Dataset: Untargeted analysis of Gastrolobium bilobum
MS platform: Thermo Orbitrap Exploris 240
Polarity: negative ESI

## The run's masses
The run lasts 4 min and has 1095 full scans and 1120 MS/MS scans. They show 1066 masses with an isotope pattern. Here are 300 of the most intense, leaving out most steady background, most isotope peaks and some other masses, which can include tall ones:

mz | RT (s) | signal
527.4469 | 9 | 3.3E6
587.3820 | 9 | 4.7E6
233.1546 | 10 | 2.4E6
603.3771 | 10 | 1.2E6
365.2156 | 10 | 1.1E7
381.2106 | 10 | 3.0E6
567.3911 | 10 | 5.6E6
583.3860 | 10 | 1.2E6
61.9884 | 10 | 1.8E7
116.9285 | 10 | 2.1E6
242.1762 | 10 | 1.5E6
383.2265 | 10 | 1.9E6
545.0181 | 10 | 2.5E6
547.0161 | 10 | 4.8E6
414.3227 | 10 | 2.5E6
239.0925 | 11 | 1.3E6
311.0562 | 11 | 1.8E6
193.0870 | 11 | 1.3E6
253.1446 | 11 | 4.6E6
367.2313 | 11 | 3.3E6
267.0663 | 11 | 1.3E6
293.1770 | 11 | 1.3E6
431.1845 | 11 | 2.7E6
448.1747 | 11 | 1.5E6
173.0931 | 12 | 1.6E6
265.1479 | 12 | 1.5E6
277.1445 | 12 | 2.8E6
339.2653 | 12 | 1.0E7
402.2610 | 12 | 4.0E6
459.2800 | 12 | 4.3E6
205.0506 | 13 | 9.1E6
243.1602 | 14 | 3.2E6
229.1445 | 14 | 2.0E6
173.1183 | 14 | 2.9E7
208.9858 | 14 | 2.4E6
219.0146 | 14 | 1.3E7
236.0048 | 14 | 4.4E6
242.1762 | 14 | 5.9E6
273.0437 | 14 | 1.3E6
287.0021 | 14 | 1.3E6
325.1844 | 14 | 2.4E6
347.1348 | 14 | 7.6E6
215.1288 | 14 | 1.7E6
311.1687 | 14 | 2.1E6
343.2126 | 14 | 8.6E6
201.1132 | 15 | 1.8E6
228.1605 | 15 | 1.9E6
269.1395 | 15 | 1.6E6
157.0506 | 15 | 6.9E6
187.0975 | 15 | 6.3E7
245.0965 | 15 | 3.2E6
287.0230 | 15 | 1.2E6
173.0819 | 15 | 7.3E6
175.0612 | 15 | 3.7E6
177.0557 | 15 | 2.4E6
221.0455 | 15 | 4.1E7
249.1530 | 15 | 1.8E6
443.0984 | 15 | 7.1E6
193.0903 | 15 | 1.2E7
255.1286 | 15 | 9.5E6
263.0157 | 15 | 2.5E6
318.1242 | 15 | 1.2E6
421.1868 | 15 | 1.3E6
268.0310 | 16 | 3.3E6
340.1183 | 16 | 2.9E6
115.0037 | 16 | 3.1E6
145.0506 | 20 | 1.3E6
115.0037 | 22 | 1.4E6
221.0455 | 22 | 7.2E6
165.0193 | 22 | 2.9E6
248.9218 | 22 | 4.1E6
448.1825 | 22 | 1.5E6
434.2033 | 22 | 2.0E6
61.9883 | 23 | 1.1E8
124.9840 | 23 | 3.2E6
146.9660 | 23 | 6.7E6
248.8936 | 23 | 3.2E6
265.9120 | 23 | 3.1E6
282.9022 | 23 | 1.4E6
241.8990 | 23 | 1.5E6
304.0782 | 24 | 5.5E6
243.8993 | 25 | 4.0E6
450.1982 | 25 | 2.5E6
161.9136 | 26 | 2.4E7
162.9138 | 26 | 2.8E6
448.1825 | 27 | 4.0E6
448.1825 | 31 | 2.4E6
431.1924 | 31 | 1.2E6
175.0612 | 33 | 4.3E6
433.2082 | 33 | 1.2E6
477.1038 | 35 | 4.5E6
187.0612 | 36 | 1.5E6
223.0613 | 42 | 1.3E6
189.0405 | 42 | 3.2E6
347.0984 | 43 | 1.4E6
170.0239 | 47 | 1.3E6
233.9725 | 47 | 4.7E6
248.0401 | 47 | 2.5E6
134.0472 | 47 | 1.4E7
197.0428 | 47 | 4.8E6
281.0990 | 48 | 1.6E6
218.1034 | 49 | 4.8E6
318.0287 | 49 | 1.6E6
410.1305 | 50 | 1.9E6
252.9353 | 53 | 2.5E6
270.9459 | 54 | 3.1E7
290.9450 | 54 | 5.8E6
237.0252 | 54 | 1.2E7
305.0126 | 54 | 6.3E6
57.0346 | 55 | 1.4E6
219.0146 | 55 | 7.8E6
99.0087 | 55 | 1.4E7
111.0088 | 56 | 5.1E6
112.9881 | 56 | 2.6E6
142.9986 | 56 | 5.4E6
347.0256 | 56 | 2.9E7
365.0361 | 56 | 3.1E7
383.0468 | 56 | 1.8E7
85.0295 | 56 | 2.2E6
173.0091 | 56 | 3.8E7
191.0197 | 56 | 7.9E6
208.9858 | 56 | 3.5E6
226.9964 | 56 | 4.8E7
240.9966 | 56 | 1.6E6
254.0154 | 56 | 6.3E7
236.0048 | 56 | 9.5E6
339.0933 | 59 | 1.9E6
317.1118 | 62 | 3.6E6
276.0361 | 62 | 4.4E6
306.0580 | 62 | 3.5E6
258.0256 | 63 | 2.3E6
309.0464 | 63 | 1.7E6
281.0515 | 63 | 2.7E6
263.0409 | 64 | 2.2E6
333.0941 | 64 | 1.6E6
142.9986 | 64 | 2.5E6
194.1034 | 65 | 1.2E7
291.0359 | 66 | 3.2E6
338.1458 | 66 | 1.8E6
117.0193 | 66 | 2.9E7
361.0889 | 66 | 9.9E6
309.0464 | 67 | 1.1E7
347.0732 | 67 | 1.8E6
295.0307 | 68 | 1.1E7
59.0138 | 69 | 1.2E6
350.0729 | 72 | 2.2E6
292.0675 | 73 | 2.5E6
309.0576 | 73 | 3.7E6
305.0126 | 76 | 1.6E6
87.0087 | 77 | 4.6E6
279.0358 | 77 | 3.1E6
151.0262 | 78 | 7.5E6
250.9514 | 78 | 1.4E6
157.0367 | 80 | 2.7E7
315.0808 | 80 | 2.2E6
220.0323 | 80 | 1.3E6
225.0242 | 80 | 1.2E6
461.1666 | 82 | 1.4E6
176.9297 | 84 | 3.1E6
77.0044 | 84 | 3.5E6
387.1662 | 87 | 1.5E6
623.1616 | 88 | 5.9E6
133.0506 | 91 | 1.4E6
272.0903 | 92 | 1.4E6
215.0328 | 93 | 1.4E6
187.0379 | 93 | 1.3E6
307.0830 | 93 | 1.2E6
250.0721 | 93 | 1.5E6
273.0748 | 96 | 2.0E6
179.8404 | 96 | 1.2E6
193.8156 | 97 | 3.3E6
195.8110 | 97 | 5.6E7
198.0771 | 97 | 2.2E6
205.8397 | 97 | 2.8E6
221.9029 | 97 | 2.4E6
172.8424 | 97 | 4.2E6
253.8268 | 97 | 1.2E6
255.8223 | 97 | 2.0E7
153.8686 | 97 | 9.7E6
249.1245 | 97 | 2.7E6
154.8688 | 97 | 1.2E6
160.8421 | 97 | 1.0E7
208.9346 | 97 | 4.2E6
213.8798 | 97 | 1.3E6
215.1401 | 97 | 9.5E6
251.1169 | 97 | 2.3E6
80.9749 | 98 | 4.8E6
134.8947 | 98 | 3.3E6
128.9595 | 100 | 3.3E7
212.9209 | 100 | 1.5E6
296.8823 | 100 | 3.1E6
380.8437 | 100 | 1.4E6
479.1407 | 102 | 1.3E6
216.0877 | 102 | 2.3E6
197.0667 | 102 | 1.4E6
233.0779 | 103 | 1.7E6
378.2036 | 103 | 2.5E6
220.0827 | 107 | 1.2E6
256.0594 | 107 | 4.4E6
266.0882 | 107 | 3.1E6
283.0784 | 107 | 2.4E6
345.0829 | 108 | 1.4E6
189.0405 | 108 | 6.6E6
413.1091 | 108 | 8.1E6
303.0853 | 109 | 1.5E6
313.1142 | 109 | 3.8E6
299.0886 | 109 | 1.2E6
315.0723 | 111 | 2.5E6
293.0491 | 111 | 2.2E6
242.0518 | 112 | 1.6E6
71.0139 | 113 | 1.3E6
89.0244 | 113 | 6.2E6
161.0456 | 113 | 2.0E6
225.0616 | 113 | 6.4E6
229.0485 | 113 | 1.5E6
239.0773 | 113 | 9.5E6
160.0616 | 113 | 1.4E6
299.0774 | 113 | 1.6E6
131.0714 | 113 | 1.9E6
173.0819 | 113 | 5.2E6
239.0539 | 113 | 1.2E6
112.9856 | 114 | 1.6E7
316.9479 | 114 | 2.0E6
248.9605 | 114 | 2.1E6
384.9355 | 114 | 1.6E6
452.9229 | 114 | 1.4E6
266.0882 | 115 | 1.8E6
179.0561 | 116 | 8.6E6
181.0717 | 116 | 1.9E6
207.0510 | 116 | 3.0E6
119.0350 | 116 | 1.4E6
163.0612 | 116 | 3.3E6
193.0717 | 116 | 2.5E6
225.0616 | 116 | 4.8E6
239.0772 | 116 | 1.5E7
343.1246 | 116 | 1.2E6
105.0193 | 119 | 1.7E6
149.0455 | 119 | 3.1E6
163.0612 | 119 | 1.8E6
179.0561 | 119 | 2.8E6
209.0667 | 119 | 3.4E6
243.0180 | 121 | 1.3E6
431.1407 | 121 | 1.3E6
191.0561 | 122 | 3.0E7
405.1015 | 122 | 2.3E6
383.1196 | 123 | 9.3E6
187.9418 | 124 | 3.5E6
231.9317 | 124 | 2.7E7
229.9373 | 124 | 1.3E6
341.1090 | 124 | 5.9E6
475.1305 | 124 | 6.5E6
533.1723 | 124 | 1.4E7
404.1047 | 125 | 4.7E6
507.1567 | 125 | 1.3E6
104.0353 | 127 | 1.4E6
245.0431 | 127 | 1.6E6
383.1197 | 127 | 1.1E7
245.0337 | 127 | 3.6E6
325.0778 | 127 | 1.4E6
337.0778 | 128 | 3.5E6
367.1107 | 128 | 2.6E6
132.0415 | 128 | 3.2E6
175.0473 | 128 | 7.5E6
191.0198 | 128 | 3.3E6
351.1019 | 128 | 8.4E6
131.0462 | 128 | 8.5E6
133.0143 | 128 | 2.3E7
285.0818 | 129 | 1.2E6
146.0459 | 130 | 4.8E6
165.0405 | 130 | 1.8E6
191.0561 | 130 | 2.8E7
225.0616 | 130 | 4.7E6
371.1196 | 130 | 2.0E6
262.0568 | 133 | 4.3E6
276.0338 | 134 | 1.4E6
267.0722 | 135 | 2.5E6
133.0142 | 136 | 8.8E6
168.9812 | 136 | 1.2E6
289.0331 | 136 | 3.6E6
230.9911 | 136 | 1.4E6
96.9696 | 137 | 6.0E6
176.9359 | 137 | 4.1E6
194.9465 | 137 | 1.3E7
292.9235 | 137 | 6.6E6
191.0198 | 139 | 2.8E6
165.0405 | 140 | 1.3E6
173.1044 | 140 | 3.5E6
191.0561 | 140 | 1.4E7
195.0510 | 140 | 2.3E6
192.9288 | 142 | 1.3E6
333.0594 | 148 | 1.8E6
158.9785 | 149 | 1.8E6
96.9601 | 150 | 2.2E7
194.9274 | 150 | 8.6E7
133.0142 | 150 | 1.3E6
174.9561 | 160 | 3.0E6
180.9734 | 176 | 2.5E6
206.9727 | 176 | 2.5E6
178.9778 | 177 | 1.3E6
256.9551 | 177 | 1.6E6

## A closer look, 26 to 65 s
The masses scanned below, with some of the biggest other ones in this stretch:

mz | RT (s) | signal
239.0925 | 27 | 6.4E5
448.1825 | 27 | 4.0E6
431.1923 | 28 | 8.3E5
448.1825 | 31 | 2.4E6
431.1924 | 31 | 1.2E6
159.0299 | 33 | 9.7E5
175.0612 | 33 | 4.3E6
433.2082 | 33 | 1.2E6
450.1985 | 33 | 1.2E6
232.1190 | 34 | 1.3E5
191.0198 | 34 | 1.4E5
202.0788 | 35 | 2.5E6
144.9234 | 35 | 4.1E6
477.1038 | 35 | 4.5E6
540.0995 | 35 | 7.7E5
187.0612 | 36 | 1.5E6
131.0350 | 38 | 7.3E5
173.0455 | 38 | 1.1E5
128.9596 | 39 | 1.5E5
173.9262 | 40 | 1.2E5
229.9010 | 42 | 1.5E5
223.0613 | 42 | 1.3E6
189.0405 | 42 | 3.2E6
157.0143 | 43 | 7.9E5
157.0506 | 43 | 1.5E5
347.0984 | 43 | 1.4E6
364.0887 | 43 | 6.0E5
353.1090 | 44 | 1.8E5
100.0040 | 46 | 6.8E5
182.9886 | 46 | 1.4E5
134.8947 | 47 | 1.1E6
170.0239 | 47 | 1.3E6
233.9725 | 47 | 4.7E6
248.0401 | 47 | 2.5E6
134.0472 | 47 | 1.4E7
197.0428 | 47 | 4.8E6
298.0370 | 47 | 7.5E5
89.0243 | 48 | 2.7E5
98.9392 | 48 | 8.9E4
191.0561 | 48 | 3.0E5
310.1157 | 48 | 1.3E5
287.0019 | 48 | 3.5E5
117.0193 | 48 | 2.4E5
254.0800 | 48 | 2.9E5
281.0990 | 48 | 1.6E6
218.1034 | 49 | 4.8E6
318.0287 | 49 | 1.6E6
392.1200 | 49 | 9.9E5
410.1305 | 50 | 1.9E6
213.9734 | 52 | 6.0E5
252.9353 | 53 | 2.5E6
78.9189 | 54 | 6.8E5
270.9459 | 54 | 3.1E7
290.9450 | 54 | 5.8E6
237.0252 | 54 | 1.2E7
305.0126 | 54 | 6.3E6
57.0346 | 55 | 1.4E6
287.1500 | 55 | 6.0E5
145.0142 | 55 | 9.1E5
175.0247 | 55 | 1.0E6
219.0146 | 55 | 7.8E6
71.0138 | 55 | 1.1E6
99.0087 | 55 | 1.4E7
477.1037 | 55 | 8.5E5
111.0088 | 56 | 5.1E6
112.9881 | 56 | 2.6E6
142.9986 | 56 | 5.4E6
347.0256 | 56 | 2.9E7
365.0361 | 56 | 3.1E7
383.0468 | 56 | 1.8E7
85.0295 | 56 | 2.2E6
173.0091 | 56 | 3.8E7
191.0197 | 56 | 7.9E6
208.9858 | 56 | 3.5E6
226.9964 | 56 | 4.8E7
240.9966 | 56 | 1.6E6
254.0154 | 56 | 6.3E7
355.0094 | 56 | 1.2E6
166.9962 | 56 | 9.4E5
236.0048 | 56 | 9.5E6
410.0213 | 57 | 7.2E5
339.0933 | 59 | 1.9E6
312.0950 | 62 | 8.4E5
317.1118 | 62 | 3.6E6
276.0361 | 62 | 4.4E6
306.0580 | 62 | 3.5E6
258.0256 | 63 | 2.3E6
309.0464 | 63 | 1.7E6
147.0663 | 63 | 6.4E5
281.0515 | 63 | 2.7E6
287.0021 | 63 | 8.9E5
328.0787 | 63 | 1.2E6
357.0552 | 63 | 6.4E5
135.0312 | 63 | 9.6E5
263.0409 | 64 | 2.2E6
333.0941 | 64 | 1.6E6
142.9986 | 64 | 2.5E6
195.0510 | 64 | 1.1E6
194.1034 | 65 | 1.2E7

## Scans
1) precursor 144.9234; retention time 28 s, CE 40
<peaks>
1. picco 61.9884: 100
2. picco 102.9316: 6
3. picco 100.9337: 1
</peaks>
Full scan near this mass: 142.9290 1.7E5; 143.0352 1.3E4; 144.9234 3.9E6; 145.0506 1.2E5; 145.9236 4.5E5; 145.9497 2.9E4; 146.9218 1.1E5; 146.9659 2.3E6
Likely inorganic or metal-containing ion. This scan alone may not settle the call. Confidence 0.78.

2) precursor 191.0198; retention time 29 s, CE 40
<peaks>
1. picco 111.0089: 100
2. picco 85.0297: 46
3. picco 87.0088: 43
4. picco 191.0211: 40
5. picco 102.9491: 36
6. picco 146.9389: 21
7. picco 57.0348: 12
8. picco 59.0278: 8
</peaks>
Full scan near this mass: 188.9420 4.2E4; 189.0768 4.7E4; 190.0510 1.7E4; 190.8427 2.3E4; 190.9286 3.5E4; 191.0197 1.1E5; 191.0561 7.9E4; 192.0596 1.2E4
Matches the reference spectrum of Citric acid. Formula C6H8O7, ion [M-H]-, structure O=C(O)CC(O)(CC(=O)O)C(=O)O.
Peaks:
- 191.0211 C6H7O7- precursor
- 111.0089 C5H3O3- (loss of CH4O4)
- 87.0088 C3H3O3-
- 85.0297 C4H5O2-
- 57.0348 C3H5O-

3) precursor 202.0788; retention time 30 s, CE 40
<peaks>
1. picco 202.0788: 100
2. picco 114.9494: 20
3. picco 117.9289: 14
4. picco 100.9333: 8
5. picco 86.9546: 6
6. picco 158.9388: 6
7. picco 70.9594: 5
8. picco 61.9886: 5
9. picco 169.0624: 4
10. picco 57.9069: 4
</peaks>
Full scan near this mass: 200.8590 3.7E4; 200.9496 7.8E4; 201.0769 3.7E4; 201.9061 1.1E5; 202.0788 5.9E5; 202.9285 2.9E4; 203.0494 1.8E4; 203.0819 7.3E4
No formula scored well. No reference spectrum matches.

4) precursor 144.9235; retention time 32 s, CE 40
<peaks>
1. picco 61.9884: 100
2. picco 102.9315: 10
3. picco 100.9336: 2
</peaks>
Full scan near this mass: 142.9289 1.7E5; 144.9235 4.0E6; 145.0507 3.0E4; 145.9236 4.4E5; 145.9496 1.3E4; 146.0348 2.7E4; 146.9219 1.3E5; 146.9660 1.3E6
Likely inorganic or metal-containing ion. This scan alone may not settle the call. Confidence 0.78.

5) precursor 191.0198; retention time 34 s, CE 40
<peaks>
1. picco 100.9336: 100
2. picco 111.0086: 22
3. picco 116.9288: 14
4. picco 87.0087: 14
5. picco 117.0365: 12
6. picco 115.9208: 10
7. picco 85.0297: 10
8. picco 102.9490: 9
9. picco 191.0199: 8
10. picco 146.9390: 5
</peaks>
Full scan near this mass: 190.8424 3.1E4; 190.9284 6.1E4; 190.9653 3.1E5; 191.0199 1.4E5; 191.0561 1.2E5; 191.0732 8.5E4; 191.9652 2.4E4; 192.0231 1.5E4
Best ion formula, uncertain: C6H7O7-. Much of the strong signal is not assigned to this ion. The spectrum may be mixed.

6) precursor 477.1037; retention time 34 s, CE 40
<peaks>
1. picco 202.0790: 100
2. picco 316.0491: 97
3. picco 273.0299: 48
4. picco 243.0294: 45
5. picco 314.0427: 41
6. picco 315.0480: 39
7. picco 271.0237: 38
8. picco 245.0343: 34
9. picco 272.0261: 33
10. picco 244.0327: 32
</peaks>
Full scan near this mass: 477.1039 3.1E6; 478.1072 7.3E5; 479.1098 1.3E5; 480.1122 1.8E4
[M-H]- of C22H22O12: Isorhamnetin-3-O-glucoside, COc1cc(-c2oc3cc(O)cc(O)c3c(=O)c2OC2OC(CO)C(O)C(O)C2O)ccc1O, or an isomer much like it. Much of the strong signal is not assigned to this ion.

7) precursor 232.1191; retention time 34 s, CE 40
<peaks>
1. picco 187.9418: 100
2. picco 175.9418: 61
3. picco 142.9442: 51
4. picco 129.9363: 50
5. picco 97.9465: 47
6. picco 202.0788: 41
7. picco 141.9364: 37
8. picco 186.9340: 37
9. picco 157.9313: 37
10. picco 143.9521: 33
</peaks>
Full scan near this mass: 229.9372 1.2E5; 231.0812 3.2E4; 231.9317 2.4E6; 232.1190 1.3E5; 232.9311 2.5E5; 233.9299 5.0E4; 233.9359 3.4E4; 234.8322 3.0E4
Best ion formula, uncertain: C10H18NO5-. The call may need more than this one scan. Much of the strong signal is not assigned to this ion. The spectrum may be mixed.

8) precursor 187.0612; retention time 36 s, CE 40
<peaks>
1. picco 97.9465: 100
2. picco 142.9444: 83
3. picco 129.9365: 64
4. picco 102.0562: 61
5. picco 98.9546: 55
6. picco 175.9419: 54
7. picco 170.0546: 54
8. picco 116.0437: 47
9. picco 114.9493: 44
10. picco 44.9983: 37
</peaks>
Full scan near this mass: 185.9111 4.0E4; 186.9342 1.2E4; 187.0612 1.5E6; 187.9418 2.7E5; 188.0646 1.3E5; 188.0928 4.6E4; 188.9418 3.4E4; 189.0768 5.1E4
Best ion formula, uncertain: C8H11O5-. Much of the strong signal is not assigned to this ion.

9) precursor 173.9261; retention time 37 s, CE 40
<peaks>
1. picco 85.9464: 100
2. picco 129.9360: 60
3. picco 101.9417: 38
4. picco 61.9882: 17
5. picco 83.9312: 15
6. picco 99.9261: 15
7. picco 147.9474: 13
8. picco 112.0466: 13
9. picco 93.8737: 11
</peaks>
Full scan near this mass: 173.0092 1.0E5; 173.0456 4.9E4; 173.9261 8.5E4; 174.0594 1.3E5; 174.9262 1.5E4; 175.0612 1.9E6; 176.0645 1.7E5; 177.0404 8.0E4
Likely inorganic or metal-containing ion. Confidence 0.80. The spectrum may be mixed.

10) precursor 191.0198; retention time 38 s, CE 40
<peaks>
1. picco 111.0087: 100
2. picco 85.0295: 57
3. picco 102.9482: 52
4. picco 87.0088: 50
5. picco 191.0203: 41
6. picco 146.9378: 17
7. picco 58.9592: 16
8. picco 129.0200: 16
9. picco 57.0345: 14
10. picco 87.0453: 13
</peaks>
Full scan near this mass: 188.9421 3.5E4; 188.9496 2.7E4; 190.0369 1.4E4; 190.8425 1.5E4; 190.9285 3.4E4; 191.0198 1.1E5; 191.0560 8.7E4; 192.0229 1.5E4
Putatively Citric acid (C6H8O7, [M-H]-): O=C(O)CC(O)(CC(=O)O)C(=O)O.
Peaks:
- 191.0203 C6H7O7- precursor
- 129.0200 C5H5O4- (loss of CH2O3)
- 111.0087 C5H3O3- (loss of CH4O4)
- 87.0088 C3H3O3-
- 85.0295 C4H5O2-
- 57.0345 C3H5O-

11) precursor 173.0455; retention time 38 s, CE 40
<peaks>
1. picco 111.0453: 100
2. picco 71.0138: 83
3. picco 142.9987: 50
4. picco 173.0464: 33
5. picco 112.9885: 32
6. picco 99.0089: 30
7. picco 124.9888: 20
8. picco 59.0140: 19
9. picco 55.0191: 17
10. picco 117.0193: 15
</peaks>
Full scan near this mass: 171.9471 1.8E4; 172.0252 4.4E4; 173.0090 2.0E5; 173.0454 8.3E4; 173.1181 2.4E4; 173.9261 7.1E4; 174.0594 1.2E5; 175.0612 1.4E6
Ion formula C7H9O5-; adduct and structure open. Confidence 0.99.
Peaks:
- 173.0464 C7H9O5- precursor
- 142.9987 C5H3O5- (loss of C2H6)
- 117.0193 C4H5O4- (loss of C3H4O)
- 112.9885 C4HO4- (loss of C3H8O)
- 111.0453 C6H7O2- (loss of CH2O3)
- 99.0089 C4H3O3- (loss of C3H6O2)
- 71.0138 C3H3O2-
- 59.0140 C2H3O2-
- 55.0191 C3H3O-

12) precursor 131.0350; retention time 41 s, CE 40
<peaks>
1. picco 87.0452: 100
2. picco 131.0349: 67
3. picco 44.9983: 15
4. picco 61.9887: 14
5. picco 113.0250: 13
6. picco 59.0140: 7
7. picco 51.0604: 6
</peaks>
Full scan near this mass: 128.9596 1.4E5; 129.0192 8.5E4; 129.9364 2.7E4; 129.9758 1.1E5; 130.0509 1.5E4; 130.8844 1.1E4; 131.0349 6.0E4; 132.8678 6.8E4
Ion formula C5H7O4-; adduct and structure open. Confidence 1.00. Likely class: Fatty Acyls.
Peaks:
- 131.0349 C5H7O4- precursor
- 113.0250 C5H5O3- (loss of H2O)
- 87.0452 C4H7O2- (loss of CO2)
- 59.0140 C2H3O2- (loss of C3H4O2)
- 44.9983 CHO2- (loss of C4H6O2)

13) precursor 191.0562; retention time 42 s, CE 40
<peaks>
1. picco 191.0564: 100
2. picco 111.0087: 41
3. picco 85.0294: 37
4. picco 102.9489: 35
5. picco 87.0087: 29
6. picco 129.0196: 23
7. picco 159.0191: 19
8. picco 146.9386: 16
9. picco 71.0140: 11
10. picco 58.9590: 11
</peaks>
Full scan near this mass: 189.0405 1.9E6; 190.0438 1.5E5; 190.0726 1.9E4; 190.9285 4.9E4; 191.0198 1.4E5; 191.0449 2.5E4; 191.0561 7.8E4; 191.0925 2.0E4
Ion formula C7H11O6-; adduct and structure open. Confidence 1.00.
Peaks:
- 191.0564 C7H11O6- precursor
- 129.0196 C5H5O4- (loss of C2H6O2)
- 111.0087 C5H3O3-
- 87.0087 C3H3O3-
- 85.0294 C4H5O2-
- 71.0140 C3H3O2-

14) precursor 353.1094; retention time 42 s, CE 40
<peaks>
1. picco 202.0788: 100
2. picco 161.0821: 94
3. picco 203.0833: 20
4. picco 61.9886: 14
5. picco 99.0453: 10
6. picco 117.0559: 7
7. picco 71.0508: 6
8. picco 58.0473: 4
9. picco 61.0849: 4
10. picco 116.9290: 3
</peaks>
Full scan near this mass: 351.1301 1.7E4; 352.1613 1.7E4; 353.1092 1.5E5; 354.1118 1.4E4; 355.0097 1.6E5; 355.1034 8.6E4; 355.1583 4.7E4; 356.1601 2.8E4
Small ions: 161.0821 C7H13O4-, 117.0559 C5H9O3-, 99.0453 C5H7O2-. No formula scored well. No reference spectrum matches.

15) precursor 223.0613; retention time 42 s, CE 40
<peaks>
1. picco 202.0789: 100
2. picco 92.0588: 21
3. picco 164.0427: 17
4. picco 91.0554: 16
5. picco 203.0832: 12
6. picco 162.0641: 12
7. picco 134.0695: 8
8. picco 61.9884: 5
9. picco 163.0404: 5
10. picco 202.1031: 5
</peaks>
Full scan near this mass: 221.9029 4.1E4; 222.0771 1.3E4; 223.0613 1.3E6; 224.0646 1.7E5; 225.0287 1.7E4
Ion C11H11O5-, likely [M-H]- of C11H12O5; structure open. Much of the strong signal is not assigned to this ion.

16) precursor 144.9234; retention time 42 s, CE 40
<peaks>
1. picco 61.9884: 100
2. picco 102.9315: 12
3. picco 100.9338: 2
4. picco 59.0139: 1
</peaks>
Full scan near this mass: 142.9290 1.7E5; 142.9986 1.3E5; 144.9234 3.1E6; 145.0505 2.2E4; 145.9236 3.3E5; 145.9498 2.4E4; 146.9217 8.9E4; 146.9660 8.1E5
Likely inorganic or metal-containing ion. This scan alone may not settle the call. Confidence 0.78.

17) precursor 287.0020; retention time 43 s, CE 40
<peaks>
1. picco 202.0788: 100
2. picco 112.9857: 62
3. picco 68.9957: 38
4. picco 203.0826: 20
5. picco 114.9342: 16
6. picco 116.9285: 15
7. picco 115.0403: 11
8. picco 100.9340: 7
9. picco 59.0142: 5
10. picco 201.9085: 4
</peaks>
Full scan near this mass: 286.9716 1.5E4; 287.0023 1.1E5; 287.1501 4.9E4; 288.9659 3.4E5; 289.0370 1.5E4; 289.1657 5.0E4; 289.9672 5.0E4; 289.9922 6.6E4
Ion formula C8H8NaO10-; adduct and structure open. Another ion of the same compound would help confirm this. Much of the strong signal is not assigned to this ion.

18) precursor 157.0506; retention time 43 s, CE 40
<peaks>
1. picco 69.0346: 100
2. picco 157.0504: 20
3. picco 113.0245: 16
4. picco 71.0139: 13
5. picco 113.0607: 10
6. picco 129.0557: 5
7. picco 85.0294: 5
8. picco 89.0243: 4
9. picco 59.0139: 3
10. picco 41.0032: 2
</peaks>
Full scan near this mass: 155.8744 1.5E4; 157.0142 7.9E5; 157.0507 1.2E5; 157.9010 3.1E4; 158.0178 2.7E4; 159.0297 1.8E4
Ion C7H9O4-, likely [M-H]- of C7H10O4; structure open. Confidence 0.96.
Peaks:
- 157.0504 C7H9O4- precursor
- 129.0557 C6H9O3- (loss of CO)
- 113.0607 C6H9O2- (loss of CO2)
- 113.0245 C5H5O3- (loss of C2H4O)
- 85.0294 C4H5O2- (loss of C3H4O2)
- 71.0139 C3H3O2- (loss of C4H6O2)
- 69.0346 C4H5O- (loss of C3H4O3)

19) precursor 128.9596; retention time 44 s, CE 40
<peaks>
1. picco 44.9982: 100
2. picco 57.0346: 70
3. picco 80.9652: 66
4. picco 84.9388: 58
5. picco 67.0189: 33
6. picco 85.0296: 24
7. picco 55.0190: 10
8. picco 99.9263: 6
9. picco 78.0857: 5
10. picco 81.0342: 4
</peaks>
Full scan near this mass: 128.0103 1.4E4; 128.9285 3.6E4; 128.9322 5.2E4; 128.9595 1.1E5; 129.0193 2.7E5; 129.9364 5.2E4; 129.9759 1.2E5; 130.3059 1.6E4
No formula scored well. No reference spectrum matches. The spectrum may be mixed.

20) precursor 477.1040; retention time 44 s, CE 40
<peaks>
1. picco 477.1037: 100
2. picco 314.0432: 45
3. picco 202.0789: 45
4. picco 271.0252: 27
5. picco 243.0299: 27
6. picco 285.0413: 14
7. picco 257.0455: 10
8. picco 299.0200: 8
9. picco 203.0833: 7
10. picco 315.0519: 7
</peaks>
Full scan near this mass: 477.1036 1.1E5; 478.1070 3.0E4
[M-H]- of C22H22O12. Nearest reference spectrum Isorhamnetin-3-O-glucoside, COc1cc(-c2oc3cc(O)cc(O)c3c(=O)c2OC2OC(CO)C(O)C(O)C2O)ccc1O; the fit is partial, so an isomer is as likely.
Peaks:
- 477.1037 C22H21O12- precursor
- 315.0519 C16H11O7-
- 314.0432 C16H10O7-•
- 285.0413 C15H9O6-
- 257.0455 C14H9O5-
- 243.0299 C13H7O5-

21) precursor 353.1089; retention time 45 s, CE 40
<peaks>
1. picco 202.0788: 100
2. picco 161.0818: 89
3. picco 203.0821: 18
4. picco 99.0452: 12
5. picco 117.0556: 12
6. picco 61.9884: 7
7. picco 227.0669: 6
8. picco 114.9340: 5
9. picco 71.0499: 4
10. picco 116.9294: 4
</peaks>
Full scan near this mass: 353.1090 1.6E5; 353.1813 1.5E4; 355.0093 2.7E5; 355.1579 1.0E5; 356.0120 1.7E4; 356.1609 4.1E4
Small ions: 161.0818 C7H13O4-, 117.0556 C5H9O3-, 99.0452 C5H7O2-. No formula scored well. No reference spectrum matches.

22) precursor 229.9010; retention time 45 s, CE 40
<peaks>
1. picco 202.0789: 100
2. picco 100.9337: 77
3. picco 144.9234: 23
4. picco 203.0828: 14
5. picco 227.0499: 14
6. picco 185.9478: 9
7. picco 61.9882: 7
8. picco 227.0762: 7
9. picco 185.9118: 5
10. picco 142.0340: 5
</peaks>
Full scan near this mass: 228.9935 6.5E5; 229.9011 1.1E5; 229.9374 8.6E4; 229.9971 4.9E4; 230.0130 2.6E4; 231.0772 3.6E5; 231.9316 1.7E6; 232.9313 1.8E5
Likely inorganic or metal-containing ion. Confidence 0.80. The spectrum may be mixed.

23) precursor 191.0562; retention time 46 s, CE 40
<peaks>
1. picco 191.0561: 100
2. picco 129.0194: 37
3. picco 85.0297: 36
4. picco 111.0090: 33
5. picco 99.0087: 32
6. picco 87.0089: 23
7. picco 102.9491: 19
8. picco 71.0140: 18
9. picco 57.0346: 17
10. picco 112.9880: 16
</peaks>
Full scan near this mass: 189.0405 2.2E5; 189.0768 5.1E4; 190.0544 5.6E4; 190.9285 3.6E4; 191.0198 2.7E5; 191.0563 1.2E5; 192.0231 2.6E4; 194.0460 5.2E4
Ion formula C7H11O6-; adduct and structure open. Confidence 1.00.
Peaks:
- 191.0561 C7H11O6- precursor
- 129.0194 C5H5O4- (loss of C2H6O2)
- 112.9880 C4HO4-
- 111.0090 C5H3O3-
- 99.0087 C4H3O3- (loss of C3H8O3)
- 87.0089 C3H3O3-
- 85.0297 C4H5O2-
- 71.0140 C3H3O2-
- 57.0346 C3H5O-

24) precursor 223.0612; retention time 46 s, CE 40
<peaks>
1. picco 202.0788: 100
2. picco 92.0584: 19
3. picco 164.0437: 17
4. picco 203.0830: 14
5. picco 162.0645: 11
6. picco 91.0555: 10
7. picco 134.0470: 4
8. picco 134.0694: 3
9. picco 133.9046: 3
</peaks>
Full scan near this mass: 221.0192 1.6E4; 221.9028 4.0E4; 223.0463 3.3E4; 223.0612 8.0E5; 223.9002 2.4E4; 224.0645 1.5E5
Ion C11H11O5-, likely [M-H]- of C11H12O5; structure open. Much of the strong signal is not assigned to this ion.

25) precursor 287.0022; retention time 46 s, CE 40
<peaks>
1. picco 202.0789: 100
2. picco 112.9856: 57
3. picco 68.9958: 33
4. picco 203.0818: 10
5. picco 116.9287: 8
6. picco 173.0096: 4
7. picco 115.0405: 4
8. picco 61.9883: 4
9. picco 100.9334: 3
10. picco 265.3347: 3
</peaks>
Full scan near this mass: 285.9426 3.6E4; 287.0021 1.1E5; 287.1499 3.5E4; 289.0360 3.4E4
Ion formula C8H8NaO10-; adduct and structure open. Another ion of the same compound would help confirm this. Much of the strong signal is not assigned to this ion.

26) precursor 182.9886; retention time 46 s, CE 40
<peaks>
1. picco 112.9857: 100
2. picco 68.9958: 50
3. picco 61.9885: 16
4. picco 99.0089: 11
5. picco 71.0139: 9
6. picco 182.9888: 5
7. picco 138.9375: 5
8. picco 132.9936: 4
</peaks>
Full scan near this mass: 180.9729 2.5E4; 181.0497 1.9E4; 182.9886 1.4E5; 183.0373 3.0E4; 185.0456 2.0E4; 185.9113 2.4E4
Ion formula C3HF6O2-; adduct and structure open. Confidence 0.99.
Peaks:
- 182.9888 C3HF6O2- precursor
- 112.9857 C2F3O2- (loss of CHF3)
- 68.9958 CF3-

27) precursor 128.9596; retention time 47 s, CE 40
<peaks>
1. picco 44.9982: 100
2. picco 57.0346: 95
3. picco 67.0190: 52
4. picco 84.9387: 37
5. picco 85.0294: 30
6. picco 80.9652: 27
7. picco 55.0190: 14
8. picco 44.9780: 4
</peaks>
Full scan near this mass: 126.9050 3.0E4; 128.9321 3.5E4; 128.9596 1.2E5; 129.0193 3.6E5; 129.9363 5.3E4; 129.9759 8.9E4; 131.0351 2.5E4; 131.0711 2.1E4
No formula scored well. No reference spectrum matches. The spectrum may be mixed.

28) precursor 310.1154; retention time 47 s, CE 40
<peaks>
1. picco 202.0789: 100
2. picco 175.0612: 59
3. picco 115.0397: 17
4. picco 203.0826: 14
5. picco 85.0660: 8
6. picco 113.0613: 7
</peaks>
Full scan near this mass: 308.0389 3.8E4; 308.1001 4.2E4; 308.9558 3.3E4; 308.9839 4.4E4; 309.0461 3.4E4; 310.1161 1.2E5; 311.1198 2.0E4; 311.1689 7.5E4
Small ions: 115.0397 C5H7O3-, 113.0613 C6H9O2-, 85.0660 C5H9O-. No formula scored well. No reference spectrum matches.

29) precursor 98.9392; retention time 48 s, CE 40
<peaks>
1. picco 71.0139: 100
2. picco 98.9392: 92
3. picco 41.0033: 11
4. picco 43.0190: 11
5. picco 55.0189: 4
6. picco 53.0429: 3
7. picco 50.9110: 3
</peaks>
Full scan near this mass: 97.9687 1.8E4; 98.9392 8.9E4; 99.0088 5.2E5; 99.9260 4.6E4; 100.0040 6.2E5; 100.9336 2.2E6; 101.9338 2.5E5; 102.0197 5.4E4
No formula scored well. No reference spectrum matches. The spectrum may be mixed.

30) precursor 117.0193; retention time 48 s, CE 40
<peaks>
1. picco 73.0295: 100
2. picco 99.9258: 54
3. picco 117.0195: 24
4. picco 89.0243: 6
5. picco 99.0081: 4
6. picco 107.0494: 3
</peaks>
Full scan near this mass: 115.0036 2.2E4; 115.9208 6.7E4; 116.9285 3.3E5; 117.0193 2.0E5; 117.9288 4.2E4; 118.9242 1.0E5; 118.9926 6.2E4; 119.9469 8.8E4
Ion formula C4H5O4-; adduct and structure open. Confidence 1.00.
Peaks:
- 117.0195 C4H5O4- precursor
- 89.0243 C3H5O3- (loss of CO)
- 73.0295 C3H5O2- (loss of CO2)

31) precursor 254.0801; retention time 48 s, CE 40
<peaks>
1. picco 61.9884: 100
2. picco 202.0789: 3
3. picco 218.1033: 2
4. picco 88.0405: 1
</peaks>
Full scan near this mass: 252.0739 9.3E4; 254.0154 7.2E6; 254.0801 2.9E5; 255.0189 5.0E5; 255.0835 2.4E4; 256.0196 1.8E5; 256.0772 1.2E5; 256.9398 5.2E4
Best ion formula, uncertain: C9H17ClNO5-. Confidence 0.59. The spectrum may be mixed.

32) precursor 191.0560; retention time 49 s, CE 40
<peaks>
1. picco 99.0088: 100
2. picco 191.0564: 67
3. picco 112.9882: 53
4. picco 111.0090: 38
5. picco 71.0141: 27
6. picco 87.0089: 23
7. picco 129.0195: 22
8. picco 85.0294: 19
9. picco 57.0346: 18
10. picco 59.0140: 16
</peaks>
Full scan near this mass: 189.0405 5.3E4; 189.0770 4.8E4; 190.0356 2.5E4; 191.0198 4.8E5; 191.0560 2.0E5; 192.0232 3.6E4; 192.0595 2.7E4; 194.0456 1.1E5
Ion C7H11O6-, likely [M-H]- of C7H12O6; structure open. Confidence 0.96.
Peaks:
- 191.0564 C7H11O6- precursor
- 129.0195 C5H5O4- (loss of C2H6O2)
- 112.9882 C4HO4-
- 111.0090 C5H3O3-
- 99.0088 C4H3O3- (loss of C3H8O3)
- 87.0089 C3H3O3-
- 85.0294 C4H5O2-
- 71.0141 C3H3O2-
- 59.0140 C2H3O2-
- 57.0346 C3H5O-
Possible structures for C7H12O6 [M-H]- (probability):
- 3,4,5-trihydroxy-6-methyloxane-2-carboxylic acid, CC1OC(C(=O)O)C(O)C(O)C1O, p=7%
- 3,5-dihydroxy-6-(hydroxymethyl)-4-methoxyoxan-2-one, COC1C(O)C(=O)OC(CO)C1O, p=5%
- COC1C(O)C(CO)OC2(O)OC12, p=5%
- CC(O)C1OC(=O)C(O)C(O)C1O (in silico), p=5%
- other, p=78%

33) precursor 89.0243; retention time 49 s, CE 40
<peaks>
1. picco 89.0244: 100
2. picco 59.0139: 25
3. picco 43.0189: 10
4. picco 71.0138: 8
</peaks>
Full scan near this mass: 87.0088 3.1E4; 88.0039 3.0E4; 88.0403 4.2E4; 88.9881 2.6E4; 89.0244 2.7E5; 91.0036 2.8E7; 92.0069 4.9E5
Ion formula C3H5O3-; adduct and structure open. Confidence 1.00.
Peaks:
- 89.0244 C3H5O3- precursor
- 71.0138 C3H3O2- (loss of H2O)
- 59.0139 C2H3O2- (loss of CH2O)
- 43.0189 C2H3O- (loss of CH2O2)

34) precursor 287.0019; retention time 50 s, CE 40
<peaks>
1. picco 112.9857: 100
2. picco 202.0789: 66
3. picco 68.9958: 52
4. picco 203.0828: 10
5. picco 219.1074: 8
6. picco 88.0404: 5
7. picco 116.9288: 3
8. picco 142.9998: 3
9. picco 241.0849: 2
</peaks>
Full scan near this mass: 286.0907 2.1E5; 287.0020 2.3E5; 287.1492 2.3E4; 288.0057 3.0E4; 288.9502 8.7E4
Ion formula C8H8NaO10-; adduct and structure open. Another ion of the same compound would help confirm this. Confidence 0.94.
Peaks:
- 112.9857 C2H2NaO4-
- 68.9958 CH2NaO2-

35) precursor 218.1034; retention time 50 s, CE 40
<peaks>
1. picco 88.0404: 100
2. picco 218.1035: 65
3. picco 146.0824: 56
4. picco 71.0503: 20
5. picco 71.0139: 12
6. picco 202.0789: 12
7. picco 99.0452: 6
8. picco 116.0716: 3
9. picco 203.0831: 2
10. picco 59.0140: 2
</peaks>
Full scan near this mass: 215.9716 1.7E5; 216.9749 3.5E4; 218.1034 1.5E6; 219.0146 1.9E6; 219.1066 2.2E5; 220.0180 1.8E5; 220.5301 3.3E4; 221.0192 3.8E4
Appears at about the same time as scan 31, and the two masses fit one molecule, C9H17NO5, as [M+Cl]- there and [M-H]- here. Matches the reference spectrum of pantothenic acid. Formula C9H17NO5, ion [M-H]-, structure OC(C(=O)NCCC(=O)O)C(C)(C)CO.
Peaks:
- 218.1035 C9H16NO5- precursor
- 146.0824 C6H12NO3- (*NC(=O)C(O)C(C)(C)CO)
- 116.0716 C5H10NO2-
- 99.0452 C5H7O2-
- 88.0404 C3H6NO2-
- 71.0503 C4H7O- (*C(C)(C)CO)
- 71.0139 C3H3O2-
- 59.0140 C2H3O2- acetate or sugar cross-ring ion

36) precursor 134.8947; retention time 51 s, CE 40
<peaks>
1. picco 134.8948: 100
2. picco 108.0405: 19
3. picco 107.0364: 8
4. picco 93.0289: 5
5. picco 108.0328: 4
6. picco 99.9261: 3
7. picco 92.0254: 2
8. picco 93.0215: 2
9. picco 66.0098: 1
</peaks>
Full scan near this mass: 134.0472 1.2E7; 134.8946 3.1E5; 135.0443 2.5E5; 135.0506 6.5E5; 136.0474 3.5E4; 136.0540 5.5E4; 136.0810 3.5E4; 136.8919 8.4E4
No formula scored well. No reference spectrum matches. The spectrum may be mixed.

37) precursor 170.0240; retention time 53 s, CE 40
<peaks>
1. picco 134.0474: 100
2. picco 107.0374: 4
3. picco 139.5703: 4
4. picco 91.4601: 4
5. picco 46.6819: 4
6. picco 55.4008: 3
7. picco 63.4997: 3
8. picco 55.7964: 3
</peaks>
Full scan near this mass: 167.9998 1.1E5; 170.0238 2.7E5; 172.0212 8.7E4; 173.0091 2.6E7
[M+Cl]- of C5H5N5; best candidate, uncertain: Adenine, Nc1nc[nH]c2ncnc1-2. Confidence 0.52.
Peaks:
- 134.0474 C5H4N5- (loss of HCl)
Possible structures (probability):
- Adenine, Nc1nc[nH]c2ncnc1-2 as [M+Cl]-, p=52%
- 6-chloro-6,7-dihydro-3H-purin-2-amine, NC1=NC(Cl)c2[nH]cnc2N1 as [M-H]-, p=12%
- 2-Aminopurine, Nc1ncc2[nH]cnc2n1 as [M+Cl]-, p=7%
- other, p=29%

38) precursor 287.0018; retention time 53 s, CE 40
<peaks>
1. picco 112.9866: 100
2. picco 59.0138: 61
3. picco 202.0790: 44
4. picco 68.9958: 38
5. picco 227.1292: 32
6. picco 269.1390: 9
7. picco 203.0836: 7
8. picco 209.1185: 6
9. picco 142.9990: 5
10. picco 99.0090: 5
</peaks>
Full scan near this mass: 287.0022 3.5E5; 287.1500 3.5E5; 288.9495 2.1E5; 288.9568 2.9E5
Ion formula C8H8NaO10-; adduct and structure open. Another ion of the same compound would help confirm this. Confidence 0.91.
Peaks:
- 142.9990 C5H3O5-
- 112.9866 C2H2NaO4-
- 99.0090 C4H3O3-
- 68.9958 CH2NaO2-
- 59.0138 C2H3O2-

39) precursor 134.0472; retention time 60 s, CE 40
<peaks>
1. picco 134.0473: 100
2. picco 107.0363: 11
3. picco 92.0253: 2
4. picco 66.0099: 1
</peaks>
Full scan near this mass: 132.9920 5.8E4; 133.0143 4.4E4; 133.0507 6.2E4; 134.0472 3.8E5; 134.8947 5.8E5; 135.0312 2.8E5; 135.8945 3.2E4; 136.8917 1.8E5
Appears at about the same time as scan 37, and together they fit one molecule, C5H5N5, as [M+Cl]- there and [M-H]- here. [M-H]- of C5H5N5; best candidate, uncertain: Adenine, Nc1nc[nH]c2ncnc1-2. Confidence 0.61.
Peaks:
- 134.0473 C5H4N5- precursor
- 107.0363 C4H3N4- (loss of HCN)
- 92.0253 C4H2N3- (loss of CH2N2)
Possible structures for C5H5N5 [M-H]- (probability):
- Adenine, Nc1nc[nH]c2ncnc1-2, p=61%
- 1H-Pyrazolo[3,4-d]pyrimidin-4-amine, Nc1ncnc2[nH]ncc12, p=7%
- other, p=32%

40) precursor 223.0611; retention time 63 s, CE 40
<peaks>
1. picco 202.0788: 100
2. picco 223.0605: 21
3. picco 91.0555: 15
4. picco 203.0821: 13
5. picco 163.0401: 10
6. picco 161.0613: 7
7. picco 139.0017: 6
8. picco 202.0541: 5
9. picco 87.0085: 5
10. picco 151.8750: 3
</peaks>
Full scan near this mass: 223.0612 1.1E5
Ion C11H11O5-, likely [M-H]- of C11H12O5; structure open. Much of the strong signal is not assigned to this ion.

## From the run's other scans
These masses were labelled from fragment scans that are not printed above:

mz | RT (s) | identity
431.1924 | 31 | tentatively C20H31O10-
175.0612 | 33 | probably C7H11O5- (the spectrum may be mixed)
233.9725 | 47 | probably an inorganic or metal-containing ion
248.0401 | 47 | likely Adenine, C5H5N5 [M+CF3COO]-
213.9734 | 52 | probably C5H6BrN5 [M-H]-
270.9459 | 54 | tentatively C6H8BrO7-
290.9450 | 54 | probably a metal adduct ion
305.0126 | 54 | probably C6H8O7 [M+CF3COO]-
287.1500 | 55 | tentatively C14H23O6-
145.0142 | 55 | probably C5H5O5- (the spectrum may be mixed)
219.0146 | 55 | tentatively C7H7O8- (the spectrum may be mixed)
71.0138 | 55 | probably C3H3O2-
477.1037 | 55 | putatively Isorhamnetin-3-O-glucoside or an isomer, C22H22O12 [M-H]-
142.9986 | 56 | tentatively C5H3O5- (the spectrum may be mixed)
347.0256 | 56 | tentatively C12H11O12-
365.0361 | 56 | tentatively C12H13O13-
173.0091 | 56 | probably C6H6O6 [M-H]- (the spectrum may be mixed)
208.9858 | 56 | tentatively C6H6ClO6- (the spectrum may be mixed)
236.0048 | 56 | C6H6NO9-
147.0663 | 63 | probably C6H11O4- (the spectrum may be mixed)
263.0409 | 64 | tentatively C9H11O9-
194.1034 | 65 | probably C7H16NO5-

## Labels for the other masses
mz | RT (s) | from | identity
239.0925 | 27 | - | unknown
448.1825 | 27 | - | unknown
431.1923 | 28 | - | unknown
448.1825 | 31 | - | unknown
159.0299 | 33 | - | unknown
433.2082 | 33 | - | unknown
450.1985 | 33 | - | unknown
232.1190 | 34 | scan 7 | tentatively C10H18NO5- (the spectrum may be mixed)
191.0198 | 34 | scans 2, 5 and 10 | putatively Citric acid, C6H8O7 [M-H]-
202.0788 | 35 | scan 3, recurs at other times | unknown (perhaps background, or a peak's tail)
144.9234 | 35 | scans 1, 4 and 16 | probably an inorganic or metal-containing ion
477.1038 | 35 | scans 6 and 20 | likely Isorhamnetin-3-O-glucoside or an isomer, C22H22O12 [M-H]- (the spectrum may be mixed)
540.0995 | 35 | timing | probably [M+NO3]- of the molecule that gives 477.1038 (likely Isorhamnetin-3-O-glucoside or an isomer)
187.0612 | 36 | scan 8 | tentatively C8H11O5- (the spectrum may be mixed)
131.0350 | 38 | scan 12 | C5H7O4-
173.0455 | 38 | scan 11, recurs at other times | C7H9O5- (perhaps background, or a peak's tail)
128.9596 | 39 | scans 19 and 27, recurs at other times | unknown (perhaps background, or a peak's tail)
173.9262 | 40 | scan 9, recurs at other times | probably an inorganic or metal-containing ion (perhaps background, or a peak's tail)
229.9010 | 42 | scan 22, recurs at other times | probably an inorganic or metal-containing ion (perhaps background, or a peak's tail)
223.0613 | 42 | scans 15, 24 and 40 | probably C11H12O5 [M-H]- (the spectrum may be mixed)
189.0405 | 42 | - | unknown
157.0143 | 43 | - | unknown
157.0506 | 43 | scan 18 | probably C7H10O4 [M-H]-
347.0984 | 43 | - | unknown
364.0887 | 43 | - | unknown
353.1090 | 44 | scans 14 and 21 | unknown
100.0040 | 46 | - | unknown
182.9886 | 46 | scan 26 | C3HF6O2-
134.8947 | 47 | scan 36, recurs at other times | unknown (perhaps background, or a peak's tail)
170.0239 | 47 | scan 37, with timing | probably [M+Cl]- of the molecule that gives 248.0401 (likely Adenine)
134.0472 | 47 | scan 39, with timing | probably [M-H]- of the molecule that gives 248.0401 (likely Adenine)
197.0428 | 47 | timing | probably [M+NO3]- of the molecule that gives 248.0401 (likely Adenine)
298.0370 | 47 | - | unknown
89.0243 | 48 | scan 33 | C3H5O3-
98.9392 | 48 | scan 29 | unknown
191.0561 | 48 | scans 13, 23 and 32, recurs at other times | probably C7H12O6 [M-H]- (perhaps background, or a peak's tail)
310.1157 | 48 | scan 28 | unknown
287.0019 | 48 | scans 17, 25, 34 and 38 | probably C8H8NaO10- (the spectrum may be mixed)
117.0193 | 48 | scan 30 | C4H5O4-
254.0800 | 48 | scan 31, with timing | probably [M+Cl]- of the molecule that gives 218.1034 (putatively pantothenic acid)
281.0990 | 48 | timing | probably [M+NO3]- of the molecule that gives 218.1034 (putatively pantothenic acid)
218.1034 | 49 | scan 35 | putatively pantothenic acid, C9H17NO5 [M-H]-
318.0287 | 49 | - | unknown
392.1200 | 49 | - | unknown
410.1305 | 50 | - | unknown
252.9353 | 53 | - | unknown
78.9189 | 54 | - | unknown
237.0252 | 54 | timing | probably [M+HCOO]- of the molecule that gives 305.0126 (C6H8O7)
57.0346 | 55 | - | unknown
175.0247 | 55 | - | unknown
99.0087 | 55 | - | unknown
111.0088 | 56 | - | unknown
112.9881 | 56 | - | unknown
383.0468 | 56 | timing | probably [2M-H]- of the molecule that gives 305.0126 (C6H8O7)
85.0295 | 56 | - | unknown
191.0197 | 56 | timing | probably [M-H]- of the molecule that gives 305.0126 (C6H8O7)
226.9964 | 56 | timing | probably [M+Cl]- of the molecule that gives 305.0126 (C6H8O7)
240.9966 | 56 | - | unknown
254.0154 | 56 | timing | probably [M+NO3]- of the molecule that gives 305.0126 (C6H8O7)
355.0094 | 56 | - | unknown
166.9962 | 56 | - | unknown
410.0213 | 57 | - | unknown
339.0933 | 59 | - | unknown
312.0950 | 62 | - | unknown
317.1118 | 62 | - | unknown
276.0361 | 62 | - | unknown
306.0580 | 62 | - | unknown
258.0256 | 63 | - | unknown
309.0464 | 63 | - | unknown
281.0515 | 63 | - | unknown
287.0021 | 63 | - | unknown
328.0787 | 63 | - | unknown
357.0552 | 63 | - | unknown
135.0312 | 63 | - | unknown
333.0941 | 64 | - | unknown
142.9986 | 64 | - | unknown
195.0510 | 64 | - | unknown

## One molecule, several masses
- At 35 s, 2 masses probably come from one molecule, likely Isorhamnetin-3-O-glucoside or an isomer (C22H22O12): 477.1038 [M-H]- and 540.0995 [M+NO3]-.
- At 47 s, 4 masses probably come from one molecule, likely Adenine (C5H5N5): 248.0401 [M+CF3COO]-, 134.0472 [M-H]-, 170.0239 [M+Cl]- and 197.0428 [M+NO3]-.
- At 49 s, 3 masses probably come from one molecule, putatively pantothenic acid (C9H17NO5): 218.1034 [M-H]-, 254.0800 [M+Cl]- and 281.0990 [M+NO3]-.
- At 54 s, 6 masses probably come from one molecule, C6H8O7: 305.0126 [M+CF3COO]-, 191.0197 [M-H]-, 237.0252 [M+HCOO]-, 226.9964 [M+Cl]-, 254.0154 [M+NO3]- and 383.0468 [2M-H]-.